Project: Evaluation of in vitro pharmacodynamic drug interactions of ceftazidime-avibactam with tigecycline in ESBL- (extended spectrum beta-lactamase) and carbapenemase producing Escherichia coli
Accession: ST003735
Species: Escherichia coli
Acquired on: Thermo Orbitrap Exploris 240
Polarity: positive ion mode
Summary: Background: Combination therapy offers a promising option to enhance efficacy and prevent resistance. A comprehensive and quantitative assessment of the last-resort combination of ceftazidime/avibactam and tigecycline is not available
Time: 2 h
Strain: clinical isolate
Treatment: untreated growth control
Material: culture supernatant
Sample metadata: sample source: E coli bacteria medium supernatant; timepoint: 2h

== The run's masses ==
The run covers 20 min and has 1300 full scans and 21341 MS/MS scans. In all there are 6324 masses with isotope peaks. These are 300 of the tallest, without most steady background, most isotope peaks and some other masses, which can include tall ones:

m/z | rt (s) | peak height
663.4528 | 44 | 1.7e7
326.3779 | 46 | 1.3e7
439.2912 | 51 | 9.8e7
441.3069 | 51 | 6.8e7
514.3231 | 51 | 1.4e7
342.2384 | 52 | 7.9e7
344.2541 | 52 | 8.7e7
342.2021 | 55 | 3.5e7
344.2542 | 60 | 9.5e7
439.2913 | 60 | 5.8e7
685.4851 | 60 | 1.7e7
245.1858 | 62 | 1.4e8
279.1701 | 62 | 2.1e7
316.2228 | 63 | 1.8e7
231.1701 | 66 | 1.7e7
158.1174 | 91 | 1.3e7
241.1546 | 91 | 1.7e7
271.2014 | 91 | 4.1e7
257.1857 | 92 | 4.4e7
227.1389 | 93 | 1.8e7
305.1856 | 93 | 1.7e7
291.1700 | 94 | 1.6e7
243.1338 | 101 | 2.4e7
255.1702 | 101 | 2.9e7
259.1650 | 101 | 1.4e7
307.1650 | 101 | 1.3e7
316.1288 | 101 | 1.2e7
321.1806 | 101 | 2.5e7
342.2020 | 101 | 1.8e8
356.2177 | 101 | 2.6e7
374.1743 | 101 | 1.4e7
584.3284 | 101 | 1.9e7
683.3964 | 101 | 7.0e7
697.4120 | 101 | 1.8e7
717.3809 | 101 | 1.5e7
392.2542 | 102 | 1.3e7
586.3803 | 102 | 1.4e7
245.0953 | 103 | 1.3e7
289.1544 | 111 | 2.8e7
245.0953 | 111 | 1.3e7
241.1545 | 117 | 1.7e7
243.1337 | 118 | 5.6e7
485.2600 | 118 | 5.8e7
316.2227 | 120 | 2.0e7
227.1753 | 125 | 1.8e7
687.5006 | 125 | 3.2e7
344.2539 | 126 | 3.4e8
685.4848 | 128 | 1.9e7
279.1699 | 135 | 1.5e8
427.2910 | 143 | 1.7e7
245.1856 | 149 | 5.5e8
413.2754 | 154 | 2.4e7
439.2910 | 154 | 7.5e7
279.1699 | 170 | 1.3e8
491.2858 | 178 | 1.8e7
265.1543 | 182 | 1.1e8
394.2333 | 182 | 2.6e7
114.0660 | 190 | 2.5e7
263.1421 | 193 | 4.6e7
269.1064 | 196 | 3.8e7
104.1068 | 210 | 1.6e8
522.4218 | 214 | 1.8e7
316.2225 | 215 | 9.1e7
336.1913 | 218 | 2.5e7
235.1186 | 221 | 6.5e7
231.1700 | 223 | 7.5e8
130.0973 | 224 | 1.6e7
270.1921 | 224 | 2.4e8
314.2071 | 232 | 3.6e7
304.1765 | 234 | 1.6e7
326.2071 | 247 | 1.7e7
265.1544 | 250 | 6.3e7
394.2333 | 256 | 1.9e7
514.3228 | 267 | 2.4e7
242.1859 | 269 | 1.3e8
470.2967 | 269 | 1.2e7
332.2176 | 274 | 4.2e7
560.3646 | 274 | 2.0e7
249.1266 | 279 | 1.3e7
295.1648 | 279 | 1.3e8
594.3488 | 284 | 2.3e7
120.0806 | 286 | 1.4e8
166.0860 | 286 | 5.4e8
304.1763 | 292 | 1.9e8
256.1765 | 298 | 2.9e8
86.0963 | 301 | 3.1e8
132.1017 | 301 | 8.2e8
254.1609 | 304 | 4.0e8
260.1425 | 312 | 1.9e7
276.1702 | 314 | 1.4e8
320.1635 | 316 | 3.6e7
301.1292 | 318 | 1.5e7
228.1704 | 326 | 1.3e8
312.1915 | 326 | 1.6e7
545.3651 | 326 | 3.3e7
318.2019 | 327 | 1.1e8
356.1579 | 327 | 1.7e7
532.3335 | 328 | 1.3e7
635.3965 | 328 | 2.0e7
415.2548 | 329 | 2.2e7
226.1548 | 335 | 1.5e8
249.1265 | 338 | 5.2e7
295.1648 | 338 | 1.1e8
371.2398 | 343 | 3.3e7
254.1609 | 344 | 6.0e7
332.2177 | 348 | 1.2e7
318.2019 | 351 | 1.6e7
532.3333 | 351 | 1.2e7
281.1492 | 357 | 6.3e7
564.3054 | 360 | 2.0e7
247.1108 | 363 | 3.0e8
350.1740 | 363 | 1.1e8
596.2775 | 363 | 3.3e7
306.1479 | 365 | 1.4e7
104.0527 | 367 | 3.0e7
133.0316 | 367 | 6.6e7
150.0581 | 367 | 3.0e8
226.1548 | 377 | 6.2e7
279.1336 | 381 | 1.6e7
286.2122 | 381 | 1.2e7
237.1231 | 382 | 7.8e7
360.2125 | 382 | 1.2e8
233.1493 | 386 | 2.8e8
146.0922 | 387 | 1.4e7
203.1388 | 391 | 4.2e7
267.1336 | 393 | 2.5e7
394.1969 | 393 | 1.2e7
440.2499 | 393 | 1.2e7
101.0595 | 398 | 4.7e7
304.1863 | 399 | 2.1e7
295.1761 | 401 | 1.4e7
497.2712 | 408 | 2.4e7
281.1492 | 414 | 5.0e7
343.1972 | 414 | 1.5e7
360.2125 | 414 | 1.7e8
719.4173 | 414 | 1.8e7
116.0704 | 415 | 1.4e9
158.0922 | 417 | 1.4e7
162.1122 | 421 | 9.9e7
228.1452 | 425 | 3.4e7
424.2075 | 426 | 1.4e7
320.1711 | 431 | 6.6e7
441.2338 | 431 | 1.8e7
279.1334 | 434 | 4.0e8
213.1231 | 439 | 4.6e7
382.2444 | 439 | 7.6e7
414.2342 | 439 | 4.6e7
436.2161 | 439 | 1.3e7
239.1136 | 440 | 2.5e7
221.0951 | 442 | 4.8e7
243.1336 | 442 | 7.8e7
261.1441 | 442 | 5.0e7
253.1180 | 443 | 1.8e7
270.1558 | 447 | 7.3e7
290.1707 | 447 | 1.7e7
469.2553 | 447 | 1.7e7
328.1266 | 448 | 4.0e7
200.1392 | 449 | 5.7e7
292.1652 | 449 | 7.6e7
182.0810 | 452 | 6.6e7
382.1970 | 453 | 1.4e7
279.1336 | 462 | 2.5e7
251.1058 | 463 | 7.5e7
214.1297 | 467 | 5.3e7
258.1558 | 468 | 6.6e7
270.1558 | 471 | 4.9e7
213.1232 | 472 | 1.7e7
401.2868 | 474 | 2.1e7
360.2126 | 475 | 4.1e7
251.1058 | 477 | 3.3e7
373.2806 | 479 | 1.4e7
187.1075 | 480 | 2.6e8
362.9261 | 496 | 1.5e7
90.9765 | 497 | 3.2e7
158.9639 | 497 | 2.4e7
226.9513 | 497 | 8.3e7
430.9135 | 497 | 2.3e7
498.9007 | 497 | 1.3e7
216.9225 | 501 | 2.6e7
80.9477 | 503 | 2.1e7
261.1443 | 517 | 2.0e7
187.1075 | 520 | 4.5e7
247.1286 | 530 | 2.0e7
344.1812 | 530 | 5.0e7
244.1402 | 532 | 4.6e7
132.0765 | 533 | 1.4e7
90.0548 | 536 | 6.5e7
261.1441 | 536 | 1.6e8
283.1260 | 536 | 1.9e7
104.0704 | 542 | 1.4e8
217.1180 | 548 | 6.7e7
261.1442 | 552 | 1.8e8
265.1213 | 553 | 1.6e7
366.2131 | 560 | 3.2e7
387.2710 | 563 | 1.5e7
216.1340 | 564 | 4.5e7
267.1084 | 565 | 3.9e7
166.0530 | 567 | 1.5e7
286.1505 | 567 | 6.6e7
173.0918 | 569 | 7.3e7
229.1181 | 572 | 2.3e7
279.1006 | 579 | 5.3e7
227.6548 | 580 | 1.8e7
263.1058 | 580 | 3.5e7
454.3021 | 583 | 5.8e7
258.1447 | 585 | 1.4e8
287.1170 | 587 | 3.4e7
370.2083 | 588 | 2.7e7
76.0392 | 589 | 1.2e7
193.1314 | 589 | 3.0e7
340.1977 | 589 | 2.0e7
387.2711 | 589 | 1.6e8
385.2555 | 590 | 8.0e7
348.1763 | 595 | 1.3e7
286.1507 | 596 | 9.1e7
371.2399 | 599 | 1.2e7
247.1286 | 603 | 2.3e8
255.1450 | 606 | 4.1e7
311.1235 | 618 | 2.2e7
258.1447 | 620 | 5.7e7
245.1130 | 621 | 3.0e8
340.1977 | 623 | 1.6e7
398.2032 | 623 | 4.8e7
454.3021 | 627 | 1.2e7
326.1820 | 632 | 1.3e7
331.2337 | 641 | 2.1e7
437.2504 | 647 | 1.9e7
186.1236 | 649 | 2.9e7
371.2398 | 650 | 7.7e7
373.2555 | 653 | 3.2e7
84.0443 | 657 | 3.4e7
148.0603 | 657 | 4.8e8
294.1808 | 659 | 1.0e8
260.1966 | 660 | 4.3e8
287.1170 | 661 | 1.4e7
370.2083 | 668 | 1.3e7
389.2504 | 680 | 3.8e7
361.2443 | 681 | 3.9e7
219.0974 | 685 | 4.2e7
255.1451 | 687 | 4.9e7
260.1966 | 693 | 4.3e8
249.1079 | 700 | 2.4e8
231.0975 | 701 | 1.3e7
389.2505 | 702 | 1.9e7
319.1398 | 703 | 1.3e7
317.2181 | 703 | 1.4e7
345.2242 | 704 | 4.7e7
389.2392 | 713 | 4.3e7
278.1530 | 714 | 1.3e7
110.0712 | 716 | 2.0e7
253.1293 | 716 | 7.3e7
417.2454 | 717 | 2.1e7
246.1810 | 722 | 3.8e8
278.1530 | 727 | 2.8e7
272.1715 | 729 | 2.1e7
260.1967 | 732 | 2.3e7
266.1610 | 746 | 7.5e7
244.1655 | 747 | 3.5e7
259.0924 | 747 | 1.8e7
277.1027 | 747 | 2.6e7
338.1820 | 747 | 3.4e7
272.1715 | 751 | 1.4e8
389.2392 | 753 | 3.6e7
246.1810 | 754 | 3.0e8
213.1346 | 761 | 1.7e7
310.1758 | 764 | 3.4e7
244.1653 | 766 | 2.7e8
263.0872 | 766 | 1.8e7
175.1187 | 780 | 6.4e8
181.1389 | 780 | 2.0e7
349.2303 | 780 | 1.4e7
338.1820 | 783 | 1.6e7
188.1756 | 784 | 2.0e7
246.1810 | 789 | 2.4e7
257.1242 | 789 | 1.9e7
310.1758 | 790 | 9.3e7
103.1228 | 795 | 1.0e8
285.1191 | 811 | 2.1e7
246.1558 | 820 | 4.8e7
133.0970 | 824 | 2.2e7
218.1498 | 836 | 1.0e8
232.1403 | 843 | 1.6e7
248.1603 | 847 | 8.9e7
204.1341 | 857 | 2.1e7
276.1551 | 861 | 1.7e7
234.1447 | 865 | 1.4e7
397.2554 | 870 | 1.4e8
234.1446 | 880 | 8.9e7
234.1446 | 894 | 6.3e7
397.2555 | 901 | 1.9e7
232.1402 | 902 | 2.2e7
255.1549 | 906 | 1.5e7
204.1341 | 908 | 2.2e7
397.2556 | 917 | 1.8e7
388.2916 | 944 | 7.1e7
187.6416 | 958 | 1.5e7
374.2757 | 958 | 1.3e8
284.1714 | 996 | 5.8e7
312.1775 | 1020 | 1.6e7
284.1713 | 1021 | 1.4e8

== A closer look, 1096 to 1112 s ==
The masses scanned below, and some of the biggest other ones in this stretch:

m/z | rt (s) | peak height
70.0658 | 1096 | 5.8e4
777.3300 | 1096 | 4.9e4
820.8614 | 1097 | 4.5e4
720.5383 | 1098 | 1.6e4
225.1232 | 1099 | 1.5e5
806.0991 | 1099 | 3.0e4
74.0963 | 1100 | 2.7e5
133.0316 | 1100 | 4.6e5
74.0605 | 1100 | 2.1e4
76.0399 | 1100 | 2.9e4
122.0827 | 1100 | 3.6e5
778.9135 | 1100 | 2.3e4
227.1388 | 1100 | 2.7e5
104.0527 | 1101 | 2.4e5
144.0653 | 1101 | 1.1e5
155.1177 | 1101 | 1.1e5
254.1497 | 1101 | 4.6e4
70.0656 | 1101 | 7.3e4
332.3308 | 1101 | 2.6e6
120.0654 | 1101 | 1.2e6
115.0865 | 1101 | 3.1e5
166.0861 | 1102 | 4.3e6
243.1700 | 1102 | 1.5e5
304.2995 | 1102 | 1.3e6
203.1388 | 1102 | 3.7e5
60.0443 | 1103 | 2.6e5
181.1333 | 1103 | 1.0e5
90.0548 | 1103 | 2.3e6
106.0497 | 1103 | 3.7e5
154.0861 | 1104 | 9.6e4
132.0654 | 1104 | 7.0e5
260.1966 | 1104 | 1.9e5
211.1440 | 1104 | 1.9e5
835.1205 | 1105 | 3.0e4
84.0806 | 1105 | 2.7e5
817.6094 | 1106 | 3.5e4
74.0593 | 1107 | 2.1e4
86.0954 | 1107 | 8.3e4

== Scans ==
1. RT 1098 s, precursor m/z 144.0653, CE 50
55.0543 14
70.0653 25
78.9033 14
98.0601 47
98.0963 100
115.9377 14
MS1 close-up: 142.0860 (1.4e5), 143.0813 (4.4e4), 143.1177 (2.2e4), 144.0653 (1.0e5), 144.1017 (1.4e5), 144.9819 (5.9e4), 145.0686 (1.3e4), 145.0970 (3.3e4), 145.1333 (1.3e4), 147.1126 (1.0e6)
C6H10NO3+; most likely C6H9NO3 as [M+H]+. No structure assigned. Much of the strong signal is not assigned to this ion. The spectrum may be mixed.

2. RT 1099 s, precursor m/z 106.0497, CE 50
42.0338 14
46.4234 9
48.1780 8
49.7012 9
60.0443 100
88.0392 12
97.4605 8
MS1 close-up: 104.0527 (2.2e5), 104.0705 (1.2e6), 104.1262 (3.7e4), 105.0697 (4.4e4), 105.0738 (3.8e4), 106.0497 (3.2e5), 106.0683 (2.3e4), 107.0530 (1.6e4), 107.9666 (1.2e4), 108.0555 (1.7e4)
[M+H]+ of C3H7NO3, probably SERINE, NC(CO)C(=O)O. Likely class: Carboxylic acids and derivatives.
Structure candidates for C3H7NO3 [M+H]+, most likely first: SERINE, NC(CO)C(=O)O (0.72); not listed (0.28)
Annotated peaks: 42.0338: C2H4N+ (CH2O2 + H2O lost); 60.0443: C2H6NO+ (CH2O2 lost); 88.0392: C3H6NO2+ (H2O lost)

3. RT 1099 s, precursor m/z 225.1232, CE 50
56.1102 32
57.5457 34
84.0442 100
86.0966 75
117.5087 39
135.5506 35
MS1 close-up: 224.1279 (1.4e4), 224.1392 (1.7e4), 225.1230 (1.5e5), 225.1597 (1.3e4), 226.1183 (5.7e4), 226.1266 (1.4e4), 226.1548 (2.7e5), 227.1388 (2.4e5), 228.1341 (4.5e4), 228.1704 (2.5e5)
Composition C11H17N2O3+; not identified further. Likely class: Carboxylic acids and derivatives.
Annotated peaks: 84.0442: C4H6NO+; 86.0966: C5H12N+

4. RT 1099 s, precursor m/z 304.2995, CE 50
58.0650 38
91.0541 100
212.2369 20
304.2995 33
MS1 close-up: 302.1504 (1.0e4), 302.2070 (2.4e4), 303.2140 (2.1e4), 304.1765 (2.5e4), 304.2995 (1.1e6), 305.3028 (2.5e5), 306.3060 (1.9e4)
[M]+ of C21H38N: Benzododecinium, CCCCCCCCCCCC[N+](C)(C)Cc1ccccc1, or an isomer much like it. Likely class: Benzene and substituted derivatives.
Annotated peaks: 58.0650: C3H8N+; 91.0541: C7H7+; 212.2369: C14H30N+ (C7H8 lost); 304.2995: precursor

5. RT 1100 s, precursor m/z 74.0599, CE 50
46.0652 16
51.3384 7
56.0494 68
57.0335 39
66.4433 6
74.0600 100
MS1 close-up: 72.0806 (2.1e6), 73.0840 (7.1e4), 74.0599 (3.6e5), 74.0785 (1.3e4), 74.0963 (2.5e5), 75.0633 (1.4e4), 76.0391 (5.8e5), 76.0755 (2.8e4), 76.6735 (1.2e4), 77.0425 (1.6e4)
C3H8NO+; most likely C3H7NO as [M+H]+. No structure assigned.
Structure candidates for C3H7NO [M+H]+, most likely first: Aminoacetone, CC(=O)CN (0.39); Propanamide, CCC(N)=O (0.09); 2-aminoprop-2-en-1-ol, C=C(N)CO (0.03); not listed (0.49)
Annotated peaks: 46.0652: C2H8N+ (CO lost); 56.0494: C3H6N+ (H2O lost); 57.0335: C3H5O+ (NH3 lost); 74.0600: precursor

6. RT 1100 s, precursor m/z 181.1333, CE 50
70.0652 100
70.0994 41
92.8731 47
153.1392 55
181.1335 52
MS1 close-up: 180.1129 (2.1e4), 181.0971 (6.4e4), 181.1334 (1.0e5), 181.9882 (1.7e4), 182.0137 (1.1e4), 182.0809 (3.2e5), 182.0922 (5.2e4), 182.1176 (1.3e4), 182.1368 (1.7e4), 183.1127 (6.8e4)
Composition C10H17N2O+; not identified further.
Structure candidates for C10H16N2O [M+H]+, most likely first: 2-(3,4-dihydro-2H-pyrrol-4-yl)piperidine-1-carbaldehyde, O=CN1CCCCC1C1C=NCC1 (0.18); Smipine, O=CN1CCCCC1C1=NCCC1 (0.06); not listed (0.76)
Annotated peaks: 70.0652: C4H8N+; 153.1392: C9H17N2+ (CO lost); 181.1335: precursor

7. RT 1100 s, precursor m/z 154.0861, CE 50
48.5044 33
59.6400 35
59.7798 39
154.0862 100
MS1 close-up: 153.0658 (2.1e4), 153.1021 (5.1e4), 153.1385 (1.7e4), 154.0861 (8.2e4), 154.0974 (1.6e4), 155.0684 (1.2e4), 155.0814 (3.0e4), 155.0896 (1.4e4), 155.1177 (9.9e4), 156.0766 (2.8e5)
Composition C8H12NO2+; not identified further. A better scan would help confirm this. Much of the strong signal is not assigned to this ion.

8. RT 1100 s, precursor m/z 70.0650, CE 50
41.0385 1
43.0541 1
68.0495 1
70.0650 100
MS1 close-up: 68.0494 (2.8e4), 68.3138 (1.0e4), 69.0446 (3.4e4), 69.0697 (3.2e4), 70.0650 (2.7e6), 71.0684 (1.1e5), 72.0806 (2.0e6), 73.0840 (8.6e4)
Composition C4H8N+; not identified further.
Annotated peaks: 41.0385: C3H5+ (CH3N lost); 43.0541: C3H7+ (HCN lost); 70.0650: precursor

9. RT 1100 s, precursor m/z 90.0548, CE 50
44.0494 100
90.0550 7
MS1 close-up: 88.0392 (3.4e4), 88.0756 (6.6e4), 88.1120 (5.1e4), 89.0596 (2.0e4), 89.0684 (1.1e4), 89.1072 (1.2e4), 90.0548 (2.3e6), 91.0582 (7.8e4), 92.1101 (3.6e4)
Tentatively Alanine, CC(N)C(=O)O (C3H7NO2, [M+H]+). Likely class: Carboxylic acids and derivatives.
Structure candidates for C3H7NO2 [M+H]+, most likely first: Alanine, CC(N)C(=O)O (0.51); Sarcosine, CNCC(=O)O (0.13); not listed (0.36)
Annotated peaks: 44.0494: C2H6N+ (CH2O2 lost); 90.0550: precursor

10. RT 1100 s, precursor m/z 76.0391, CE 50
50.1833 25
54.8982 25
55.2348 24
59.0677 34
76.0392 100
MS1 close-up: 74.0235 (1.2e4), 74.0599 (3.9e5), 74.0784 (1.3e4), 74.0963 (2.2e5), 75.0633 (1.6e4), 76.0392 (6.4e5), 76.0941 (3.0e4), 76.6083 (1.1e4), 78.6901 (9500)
Ion formula probably C2H6NO2+. A better scan would help confirm this.

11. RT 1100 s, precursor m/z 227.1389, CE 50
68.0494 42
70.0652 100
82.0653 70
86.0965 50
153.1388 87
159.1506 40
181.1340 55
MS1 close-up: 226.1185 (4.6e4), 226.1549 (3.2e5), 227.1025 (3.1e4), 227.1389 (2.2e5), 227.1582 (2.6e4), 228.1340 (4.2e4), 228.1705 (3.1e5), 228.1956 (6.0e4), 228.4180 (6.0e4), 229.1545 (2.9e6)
C11H19N2O3+; most likely C11H18N2O3 as [M+H]+. No structure assigned. Likely class: Carboxylic acids and derivatives.
Annotated peaks: 68.0494: C4H6N+; 70.0652: C4H8N+; 82.0653: C5H8N+; 86.0965: C5H12N+; 153.1388: C9H17N2+ (C2H2O3 lost); 181.1340: C10H17N2O+ (CH2O2 lost)

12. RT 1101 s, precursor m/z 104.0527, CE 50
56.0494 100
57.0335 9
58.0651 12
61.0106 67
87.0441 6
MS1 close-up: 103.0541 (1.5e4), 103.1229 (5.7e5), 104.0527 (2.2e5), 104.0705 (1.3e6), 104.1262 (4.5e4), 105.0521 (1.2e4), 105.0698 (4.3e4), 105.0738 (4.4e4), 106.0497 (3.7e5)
Composition C4H10NS+; not identified further. Possibly formed in the source.
Annotated peaks: 56.0494: C3H6N+ (CH4S lost); 58.0651: C3H8N+ (CH2S lost); 61.0106: C2H5S+ (C2H5N lost)

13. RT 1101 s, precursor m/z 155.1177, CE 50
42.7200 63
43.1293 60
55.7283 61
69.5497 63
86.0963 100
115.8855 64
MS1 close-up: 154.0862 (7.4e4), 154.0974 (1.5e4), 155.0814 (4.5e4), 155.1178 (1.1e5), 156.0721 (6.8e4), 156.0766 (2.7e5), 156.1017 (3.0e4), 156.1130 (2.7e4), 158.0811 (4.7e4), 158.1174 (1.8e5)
Composition C8H15N2O+; not identified further. A better scan would help confirm this. Much of the strong signal is not assigned to this ion.

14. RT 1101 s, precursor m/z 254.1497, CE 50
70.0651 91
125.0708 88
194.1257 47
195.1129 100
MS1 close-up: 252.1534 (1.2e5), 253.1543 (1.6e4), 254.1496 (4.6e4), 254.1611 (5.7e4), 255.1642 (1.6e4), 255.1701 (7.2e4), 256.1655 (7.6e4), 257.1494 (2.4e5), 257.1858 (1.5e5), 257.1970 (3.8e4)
Ion formula probably C12H20N3O3+. A better scan would help confirm this. The spectrum may be mixed.
Annotated peaks: 70.0651: C4H8N+; 125.0708: C6H9N2O+; 195.1129: C10H15N2O2+ (C2H5NO lost)

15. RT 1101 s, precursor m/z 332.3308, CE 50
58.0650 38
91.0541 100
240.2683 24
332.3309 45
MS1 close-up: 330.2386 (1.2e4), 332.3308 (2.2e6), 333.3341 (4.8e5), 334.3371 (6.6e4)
[M]+ of C23H42N: Benzyl-dimethyl-tetradecylammonium, CCCCCCCCCCCCCC[N+](C)(C)Cc1ccccc1, or an isomer much like it. Likely class: Benzene and substituted derivatives.
Annotated peaks: 58.0650: C3H8N+; 91.0541: C7H7+; 240.2683: C16H34N+ (C7H8 lost); 332.3309: precursor

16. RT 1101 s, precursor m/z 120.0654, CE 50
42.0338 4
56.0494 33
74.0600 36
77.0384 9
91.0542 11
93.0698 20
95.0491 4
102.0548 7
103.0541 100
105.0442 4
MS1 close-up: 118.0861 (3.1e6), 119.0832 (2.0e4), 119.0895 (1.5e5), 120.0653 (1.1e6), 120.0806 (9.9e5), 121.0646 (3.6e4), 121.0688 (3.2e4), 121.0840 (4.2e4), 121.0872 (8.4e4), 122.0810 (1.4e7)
Composition C4H10NO3+; not identified further.

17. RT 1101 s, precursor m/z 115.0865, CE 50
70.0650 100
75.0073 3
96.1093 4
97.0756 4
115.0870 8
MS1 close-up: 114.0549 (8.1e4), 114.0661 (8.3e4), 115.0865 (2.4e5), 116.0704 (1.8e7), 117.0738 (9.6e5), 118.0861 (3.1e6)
Composition C5H11N2O+; not identified further. Likely class: Carboxylic acids and derivatives.
Structure candidates, most likely first: 3-aminopiperidin-2-one, NC1CCCNC1=O as [M+H]+ (0.27); Ornithine, NCCCC(N)C(=O)O as [M+H-H2O]+ (0.27); prolinamide, NC(=O)C1CCCN1 as [M+H]+ (0.07); not listed (0.39)
Annotated peaks: 70.0650: C4H8N+ (CH3NO lost); 115.0870: precursor

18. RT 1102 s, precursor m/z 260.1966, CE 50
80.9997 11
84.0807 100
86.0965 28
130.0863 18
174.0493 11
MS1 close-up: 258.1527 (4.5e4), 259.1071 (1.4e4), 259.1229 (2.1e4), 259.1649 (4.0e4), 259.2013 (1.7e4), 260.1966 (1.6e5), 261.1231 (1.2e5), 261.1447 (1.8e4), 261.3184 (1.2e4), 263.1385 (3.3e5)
C12H26N3O3+; most likely C12H25N3O3 as [M+H]+. No structure assigned. Likely class: Carboxylic acids and derivatives.
Structure candidates for C12H25N3O3 [M+H]+, most likely first: leucyllysine, CC(C)CC(N)C(=O)NC(CCCCN)C(=O)O (0.06); 2-amino-6-[(2-amino-4-methylpentanoyl)amino]hexanoic acid, CC(C)CC(N)C(=O)NCCCCC(N)C(=O)O (0.05); not listed (0.89)
Annotated peaks: 84.0807: C5H10N+; 86.0965: C5H12N+; 130.0863: C6H12NO2+

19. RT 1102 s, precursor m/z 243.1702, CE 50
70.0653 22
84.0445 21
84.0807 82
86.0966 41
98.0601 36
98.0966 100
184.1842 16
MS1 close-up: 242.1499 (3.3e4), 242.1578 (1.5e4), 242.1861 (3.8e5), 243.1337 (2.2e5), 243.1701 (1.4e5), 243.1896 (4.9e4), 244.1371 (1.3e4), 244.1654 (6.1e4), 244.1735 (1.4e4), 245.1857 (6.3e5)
Composition C12H23N2O3+; not identified further.
Annotated peaks: 70.0653: C4H8N+; 84.0445: C4H6NO+; 84.0807: C5H10N+; 86.0966: C5H12N+; 98.0601: C5H8NO+; 98.0966: C6H12N+

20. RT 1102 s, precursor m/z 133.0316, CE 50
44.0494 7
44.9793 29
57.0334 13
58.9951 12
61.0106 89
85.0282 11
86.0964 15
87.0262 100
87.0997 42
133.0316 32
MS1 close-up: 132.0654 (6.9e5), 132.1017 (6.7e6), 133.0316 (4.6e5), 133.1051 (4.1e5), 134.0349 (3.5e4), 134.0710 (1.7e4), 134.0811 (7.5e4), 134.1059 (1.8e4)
Neutral losses: CH2O2 to 87.0262. By mass alone: 85.0282 C4H5O2+, 57.0334 C3H5O+. No confident formula. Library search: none. The spectrum may be mixed.

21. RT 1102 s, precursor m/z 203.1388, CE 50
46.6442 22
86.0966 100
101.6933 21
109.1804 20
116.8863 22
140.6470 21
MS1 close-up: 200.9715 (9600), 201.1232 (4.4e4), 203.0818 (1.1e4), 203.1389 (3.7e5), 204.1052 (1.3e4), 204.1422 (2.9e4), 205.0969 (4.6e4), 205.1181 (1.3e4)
Composition C9H19N2O3+; not identified further. A better scan would help confirm this. Much of the strong signal is not assigned to this ion.

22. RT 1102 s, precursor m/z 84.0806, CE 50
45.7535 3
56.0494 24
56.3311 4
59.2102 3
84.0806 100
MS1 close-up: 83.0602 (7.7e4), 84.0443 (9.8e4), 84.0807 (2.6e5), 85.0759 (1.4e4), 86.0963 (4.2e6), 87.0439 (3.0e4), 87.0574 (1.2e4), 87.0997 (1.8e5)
Composition C5H10N+; not identified further. A better scan would help confirm this.
Structure candidates for C5H9N [M+H]+, most likely first: 2-Methylbutyronitrile, CCC(C)C#N (0.14); not listed (0.86)
Annotated peaks: 56.0494: C3H6N+ (C2H4 lost); 84.0806: precursor

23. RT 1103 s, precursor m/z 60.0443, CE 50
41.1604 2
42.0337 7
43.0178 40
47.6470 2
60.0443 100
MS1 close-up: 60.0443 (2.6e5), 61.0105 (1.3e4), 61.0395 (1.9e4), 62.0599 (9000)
Composition C2H6NO+; not identified further. Possibly formed in the source.
Annotated peaks: 42.0337: C2H4N+ (H2O lost); 43.0178: C2H3O+ (NH3 lost); 60.0443: precursor

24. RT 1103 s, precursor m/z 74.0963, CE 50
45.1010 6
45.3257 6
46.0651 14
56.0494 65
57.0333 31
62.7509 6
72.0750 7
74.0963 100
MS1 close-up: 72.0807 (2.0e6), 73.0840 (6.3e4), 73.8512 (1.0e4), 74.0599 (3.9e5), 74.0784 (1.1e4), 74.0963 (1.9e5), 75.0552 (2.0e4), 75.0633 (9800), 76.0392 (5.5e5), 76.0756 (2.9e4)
Ion formula probably C4H12N+. The spectrum may be mixed.

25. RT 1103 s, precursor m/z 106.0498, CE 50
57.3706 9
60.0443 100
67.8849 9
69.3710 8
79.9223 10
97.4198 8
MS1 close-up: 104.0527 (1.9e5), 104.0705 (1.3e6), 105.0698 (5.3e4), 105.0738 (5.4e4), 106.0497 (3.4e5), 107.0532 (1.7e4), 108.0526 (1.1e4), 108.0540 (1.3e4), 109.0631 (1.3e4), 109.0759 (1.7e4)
C3H8NO3+; most likely C3H7NO3 as [M+H]+. No structure assigned. Likely class: Carboxylic acids and derivatives.
Structure candidates for C3H7NO3 [M+H]+, most likely first: SERINE, NC(CO)C(=O)O (0.25); not listed (0.75)
Annotated peaks: 60.0443: C2H6NO+ (CH2O2 lost)

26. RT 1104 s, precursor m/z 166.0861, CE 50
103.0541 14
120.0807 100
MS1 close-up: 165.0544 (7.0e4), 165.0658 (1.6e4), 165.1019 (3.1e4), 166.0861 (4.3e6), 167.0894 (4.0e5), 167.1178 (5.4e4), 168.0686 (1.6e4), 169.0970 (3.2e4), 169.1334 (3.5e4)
[M+H]+, C9H11NO2, NC(Cc1ccccc1)C(=O)O, Phenylalanine [level 2] Stereochemistry is not determined. Class: Organic acids and derivatives / Carboxylic acids and derivatives.
Annotated peaks: 103.0541: C8H7+ (CH5NO2 lost); 120.0807: C8H10N+ (CH2O2 lost)

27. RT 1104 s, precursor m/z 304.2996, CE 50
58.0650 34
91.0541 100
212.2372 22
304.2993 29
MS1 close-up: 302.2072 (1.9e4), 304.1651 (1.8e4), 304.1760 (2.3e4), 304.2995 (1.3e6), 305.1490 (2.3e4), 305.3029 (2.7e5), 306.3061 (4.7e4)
Composition C21H38N+; not identified further. Likely class: Benzene and substituted derivatives.
Annotated peaks: 58.0650: C3H8N+; 91.0541: C7H7+; 212.2372: C14H30N+ (C7H8 lost); 304.2993: precursor

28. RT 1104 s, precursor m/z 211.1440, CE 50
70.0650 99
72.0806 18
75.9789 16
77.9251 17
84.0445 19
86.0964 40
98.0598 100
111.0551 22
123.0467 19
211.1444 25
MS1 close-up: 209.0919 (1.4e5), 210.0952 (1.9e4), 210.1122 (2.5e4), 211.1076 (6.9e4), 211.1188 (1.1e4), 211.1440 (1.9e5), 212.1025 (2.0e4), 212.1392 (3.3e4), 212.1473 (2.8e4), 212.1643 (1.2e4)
Composition C11H19N2O2+; not identified further.
Annotated peaks: 70.0650: C4H8N+; 72.0806: C4H10N+; 84.0445: C4H6NO+; 86.0964: C5H12N+; 98.0598: C5H8NO+; 111.0551: C5H7N2O+; 211.1444: precursor

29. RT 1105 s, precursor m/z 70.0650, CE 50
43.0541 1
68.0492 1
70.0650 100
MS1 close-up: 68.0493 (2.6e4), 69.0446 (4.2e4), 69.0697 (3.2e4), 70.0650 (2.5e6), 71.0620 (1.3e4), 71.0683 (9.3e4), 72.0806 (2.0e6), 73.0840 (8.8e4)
Composition C4H8N+; not identified further.
Annotated peaks: 43.0541: C3H7+ (HCN lost); 70.0650: precursor

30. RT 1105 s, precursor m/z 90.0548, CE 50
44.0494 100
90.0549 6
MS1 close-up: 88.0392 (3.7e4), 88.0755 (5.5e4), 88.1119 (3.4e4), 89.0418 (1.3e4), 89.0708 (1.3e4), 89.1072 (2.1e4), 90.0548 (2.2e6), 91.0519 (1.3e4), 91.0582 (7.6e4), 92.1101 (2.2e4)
Composition C3H8NO2+; not identified further.
Structure candidates for C3H7NO2 [M+H]+, most likely first: Alanine, CC(N)C(=O)O (0.05); Sarcosine, CNCC(=O)O (0.05); beta-Alanine, NCCC(=O)O (0.04); not listed (0.86)
Annotated peaks: 44.0494: C2H6N+ (CH2O2 lost); 90.0549: precursor

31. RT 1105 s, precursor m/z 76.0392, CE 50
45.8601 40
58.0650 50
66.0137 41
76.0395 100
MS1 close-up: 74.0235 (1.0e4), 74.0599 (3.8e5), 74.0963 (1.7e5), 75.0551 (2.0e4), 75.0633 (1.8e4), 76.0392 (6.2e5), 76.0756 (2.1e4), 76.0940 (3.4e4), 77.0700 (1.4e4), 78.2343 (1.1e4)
Composition C2H6NO2+; not identified further. A better scan would help confirm this. Much of the strong signal is not assigned to this ion.

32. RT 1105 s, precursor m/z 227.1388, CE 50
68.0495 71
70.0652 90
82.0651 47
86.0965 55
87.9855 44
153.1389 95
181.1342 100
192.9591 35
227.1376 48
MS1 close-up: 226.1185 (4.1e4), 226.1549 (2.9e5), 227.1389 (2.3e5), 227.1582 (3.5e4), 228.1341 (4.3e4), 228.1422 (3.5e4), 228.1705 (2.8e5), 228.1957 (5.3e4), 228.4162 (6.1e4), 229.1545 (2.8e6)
C11H19N2O3+; most likely C11H18N2O3 as [M+H]+. No structure assigned. Likely class: Carboxylic acids and derivatives.
Annotated peaks: 68.0495: C4H6N+; 70.0652: C4H8N+; 82.0651: C5H8N+; 86.0965: C5H12N+; 153.1389: C9H17N2+ (C2H2O3 lost); 181.1342: C10H17N2O+ (CH2O2 lost); 227.1376: precursor

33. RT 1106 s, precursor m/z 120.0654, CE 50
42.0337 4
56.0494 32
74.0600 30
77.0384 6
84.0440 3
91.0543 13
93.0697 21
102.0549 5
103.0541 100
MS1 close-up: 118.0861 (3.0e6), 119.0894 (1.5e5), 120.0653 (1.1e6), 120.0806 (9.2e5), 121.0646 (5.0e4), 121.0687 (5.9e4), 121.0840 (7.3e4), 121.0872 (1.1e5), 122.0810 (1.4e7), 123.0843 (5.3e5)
Composition C4H10NO3+; not identified further.

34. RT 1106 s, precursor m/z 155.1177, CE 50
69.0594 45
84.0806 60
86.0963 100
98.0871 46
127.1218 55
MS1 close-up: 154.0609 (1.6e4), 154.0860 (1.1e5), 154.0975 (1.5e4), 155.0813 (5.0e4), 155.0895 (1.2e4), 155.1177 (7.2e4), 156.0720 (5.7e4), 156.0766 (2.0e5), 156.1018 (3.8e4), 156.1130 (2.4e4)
C8H15N2O+; most likely C8H14N2O as [M+H]+. No structure assigned. Likely class: Carboxylic acids and derivatives.
Structure candidates for C8H14N2O [M+H]+, most likely first: aziridin-2-yl(piperidin-1-yl)methanone, O=C(C1CN1)N1CCCCC1 (0.08); 4-methyl-3-propan-2-yl-1,3-dihydropyrazin-2-one, CC(C)C1C(=O)NC=CN1C (0.05); 1-cyclopropyl-3-methylpiperazin-2-one, CC1NCCN(C2CC2)C1=O (0.03); not listed (0.84)
Annotated peaks: 84.0806: C5H10N+ (C3H5NO lost); 86.0963: C5H12N+ (C3H3NO lost)

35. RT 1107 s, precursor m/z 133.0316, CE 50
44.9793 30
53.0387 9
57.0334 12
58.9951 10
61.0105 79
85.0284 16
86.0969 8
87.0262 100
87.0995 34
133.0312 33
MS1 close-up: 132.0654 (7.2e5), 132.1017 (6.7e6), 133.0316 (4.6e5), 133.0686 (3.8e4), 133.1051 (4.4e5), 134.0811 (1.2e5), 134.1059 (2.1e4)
C5H9O2S+; most likely C5H8O2S as [M+H]+. No structure assigned. The spectrum may be mixed.
Structure candidates for C5H8O2S [M+H]+, most likely first: 3-methylsulfanyloxolan-2-one, CSC1CCOC1=O (0.19); not listed (0.81)
Annotated peaks: 44.9793: CHS+ (C4H8O2 lost); 53.0387: C4H5+ (CH4O2S lost); 57.0334: C3H5O+ (C2H4OS lost); 58.9951: C2H3S+ (C3H6O2 lost); 61.0105: C2H5S+ (C3H4O2 lost); 85.0284: C4H5O2+ (CH4S lost); 87.0262: C4H7S+ (CH2O2 lost); 133.0312: precursor

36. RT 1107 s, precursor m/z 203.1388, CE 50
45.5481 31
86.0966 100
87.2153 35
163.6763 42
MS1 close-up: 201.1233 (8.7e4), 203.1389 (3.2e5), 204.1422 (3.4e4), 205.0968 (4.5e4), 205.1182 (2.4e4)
Composition C9H19N2O3+; not identified further. A better scan would help confirm this. Much of the strong signal is not assigned to this ion.

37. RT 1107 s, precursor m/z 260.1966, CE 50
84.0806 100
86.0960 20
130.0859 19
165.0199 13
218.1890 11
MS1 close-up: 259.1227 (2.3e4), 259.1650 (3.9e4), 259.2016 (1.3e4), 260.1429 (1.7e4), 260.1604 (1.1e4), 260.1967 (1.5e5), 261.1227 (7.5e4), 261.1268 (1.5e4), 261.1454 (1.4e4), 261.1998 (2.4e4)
C12H26N3O3+; most likely C12H25N3O3 as [M+H]+. No structure assigned. Likely class: Carboxylic acids and derivatives.
Structure candidates for C12H25N3O3 [M+H]+, most likely first: H-Lys-Leu-OH, CC(C)CC(NC(=O)C(N)CCCCN)C(=O)O (0.29); leucyllysine, CC(C)CC(N)C(=O)NC(CCCCN)C(=O)O (0.05); [(2S)-2-amino-4-methylpentanoyl] (2S)-2,6-diaminohexanoate, CC(C)CC(N)C(=O)OC(=O)C(N)CCCCN (0.05); not listed (0.61)
Annotated peaks: 84.0806: C5H10N+; 86.0960: C5H12N+; 130.0859: C6H12NO2+

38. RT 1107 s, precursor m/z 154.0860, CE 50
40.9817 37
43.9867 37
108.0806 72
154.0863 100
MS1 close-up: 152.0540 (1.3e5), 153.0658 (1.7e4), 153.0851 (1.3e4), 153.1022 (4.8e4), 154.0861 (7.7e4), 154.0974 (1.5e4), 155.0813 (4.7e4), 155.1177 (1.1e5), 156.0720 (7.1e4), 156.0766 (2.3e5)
C8H12NO2+; most likely C8H11NO2 as [M+H]+. No structure assigned.

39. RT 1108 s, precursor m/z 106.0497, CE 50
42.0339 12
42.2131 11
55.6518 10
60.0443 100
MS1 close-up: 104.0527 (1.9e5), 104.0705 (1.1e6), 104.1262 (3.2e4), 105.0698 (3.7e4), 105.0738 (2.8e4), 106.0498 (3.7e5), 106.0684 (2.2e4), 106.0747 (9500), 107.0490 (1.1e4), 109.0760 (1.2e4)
C3H8NO3+; most likely C3H7NO3 as [M+H]+. No structure assigned.
Structure candidates for C3H7NO3 [M+H]+, most likely first: SERINE, NC(CO)C(=O)O (0.37); not listed (0.63)
Annotated peaks: 42.0339: C2H4N+ (CH2O2 + H2O lost); 60.0443: C2H6NO+ (CH2O2 lost)

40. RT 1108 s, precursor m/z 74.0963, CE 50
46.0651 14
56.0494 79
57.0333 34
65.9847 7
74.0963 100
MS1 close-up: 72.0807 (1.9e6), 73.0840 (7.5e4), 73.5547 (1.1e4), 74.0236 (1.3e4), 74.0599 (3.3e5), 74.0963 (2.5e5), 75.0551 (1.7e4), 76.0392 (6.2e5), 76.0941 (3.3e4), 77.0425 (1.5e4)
Ion formula probably C4H12N+. The spectrum may be mixed.

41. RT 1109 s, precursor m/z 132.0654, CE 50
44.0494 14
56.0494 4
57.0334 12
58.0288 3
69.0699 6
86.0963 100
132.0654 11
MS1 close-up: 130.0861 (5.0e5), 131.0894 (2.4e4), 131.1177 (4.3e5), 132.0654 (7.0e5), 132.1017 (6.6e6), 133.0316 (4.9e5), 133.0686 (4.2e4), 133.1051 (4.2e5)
Composition C5H10NO3+; not identified further. Much of the strong signal is not assigned to this ion. The spectrum may be mixed.

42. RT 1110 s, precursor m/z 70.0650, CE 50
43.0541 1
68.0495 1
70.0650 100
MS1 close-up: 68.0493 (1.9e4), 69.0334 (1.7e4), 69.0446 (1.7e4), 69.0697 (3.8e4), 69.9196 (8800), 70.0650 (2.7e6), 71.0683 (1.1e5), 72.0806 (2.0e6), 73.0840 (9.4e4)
Composition C4H8N+; not identified further.
Annotated peaks: 43.0541: C3H7+ (HCN lost); 70.0650: precursor

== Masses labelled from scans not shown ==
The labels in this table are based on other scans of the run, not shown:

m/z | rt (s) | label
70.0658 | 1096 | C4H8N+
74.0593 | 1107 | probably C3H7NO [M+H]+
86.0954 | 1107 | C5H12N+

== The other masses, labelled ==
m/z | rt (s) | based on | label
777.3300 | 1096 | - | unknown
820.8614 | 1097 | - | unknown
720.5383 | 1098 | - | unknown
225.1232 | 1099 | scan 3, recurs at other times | C11H17N2O3+ (perhaps background, or a peak's tail)
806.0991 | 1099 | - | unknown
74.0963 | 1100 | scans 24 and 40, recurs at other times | tentatively C4H12N+ (the spectrum may be mixed) (perhaps background, or a peak's tail)
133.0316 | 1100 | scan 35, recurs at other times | probably C5H8O2S [M+H]+ (the spectrum may be mixed) (perhaps background, or a peak's tail)
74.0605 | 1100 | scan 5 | probably C3H7NO [M+H]+
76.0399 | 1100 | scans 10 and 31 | tentatively C2H6NO2+
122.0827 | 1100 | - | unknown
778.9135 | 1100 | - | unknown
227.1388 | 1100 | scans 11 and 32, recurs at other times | probably C11H18N2O3 [M+H]+ (perhaps background, or a peak's tail)
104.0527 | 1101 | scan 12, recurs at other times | C4H10NS+ (perhaps background, or a peak's tail)
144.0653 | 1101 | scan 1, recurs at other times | probably C6H9NO3 [M+H]+ (the spectrum may be mixed) (perhaps background, or a peak's tail)
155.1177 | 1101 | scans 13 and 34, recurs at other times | probably C8H14N2O [M+H]+ (perhaps background, or a peak's tail)
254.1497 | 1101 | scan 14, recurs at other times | tentatively C12H20N3O3+ (the spectrum may be mixed) (perhaps background, or a peak's tail)
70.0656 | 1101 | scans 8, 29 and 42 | C4H8N+
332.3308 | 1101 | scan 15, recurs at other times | Benzyl-dimethyl-tetradecylammonium or an isomer, C23H42N [M]+, usually a lab contaminant (perhaps background, or a peak's tail)
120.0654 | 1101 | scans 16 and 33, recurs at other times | probably C4H10NO3+ (perhaps background, or a peak's tail)
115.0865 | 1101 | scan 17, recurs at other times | C5H11N2O+ (perhaps background, or a peak's tail)
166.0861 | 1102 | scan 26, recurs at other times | putatively Phenylalanine, C9H11NO2 [M+H]+ (perhaps background, or a peak's tail)
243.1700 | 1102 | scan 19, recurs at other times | C12H23N2O3+ (perhaps background, or a peak's tail)
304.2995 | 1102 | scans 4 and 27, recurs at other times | Benzododecinium or an isomer, C21H38N [M]+, usually a lab contaminant (perhaps background, or a peak's tail)
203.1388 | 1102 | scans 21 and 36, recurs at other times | probably C9H19N2O3+ (the spectrum may be mixed) (perhaps background, or a peak's tail)
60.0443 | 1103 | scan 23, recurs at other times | C2H6NO+ (perhaps background, or a peak's tail)
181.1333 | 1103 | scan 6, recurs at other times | C10H17N2O+ (perhaps background, or a peak's tail)
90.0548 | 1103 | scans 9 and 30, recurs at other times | tentatively Alanine, C3H7NO2 [M+H]+ (perhaps background, or a peak's tail)
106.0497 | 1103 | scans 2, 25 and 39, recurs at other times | likely SERINE, C3H7NO3 [M+H]+ (perhaps background, or a peak's tail)
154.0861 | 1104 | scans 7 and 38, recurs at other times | probably C8H11NO2 [M+H]+ (perhaps background, or a peak's tail)
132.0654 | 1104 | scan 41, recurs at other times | probably C5H10NO3+ (the spectrum may be mixed) (perhaps background, or a peak's tail)
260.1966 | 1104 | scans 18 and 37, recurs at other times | probably C12H25N3O3 [M+H]+ (perhaps background, or a peak's tail)
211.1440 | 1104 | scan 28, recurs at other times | C11H19N2O2+ (perhaps background, or a peak's tail)
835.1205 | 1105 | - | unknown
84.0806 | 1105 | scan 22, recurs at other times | probably C5H10N+ (perhaps background, or a peak's tail)
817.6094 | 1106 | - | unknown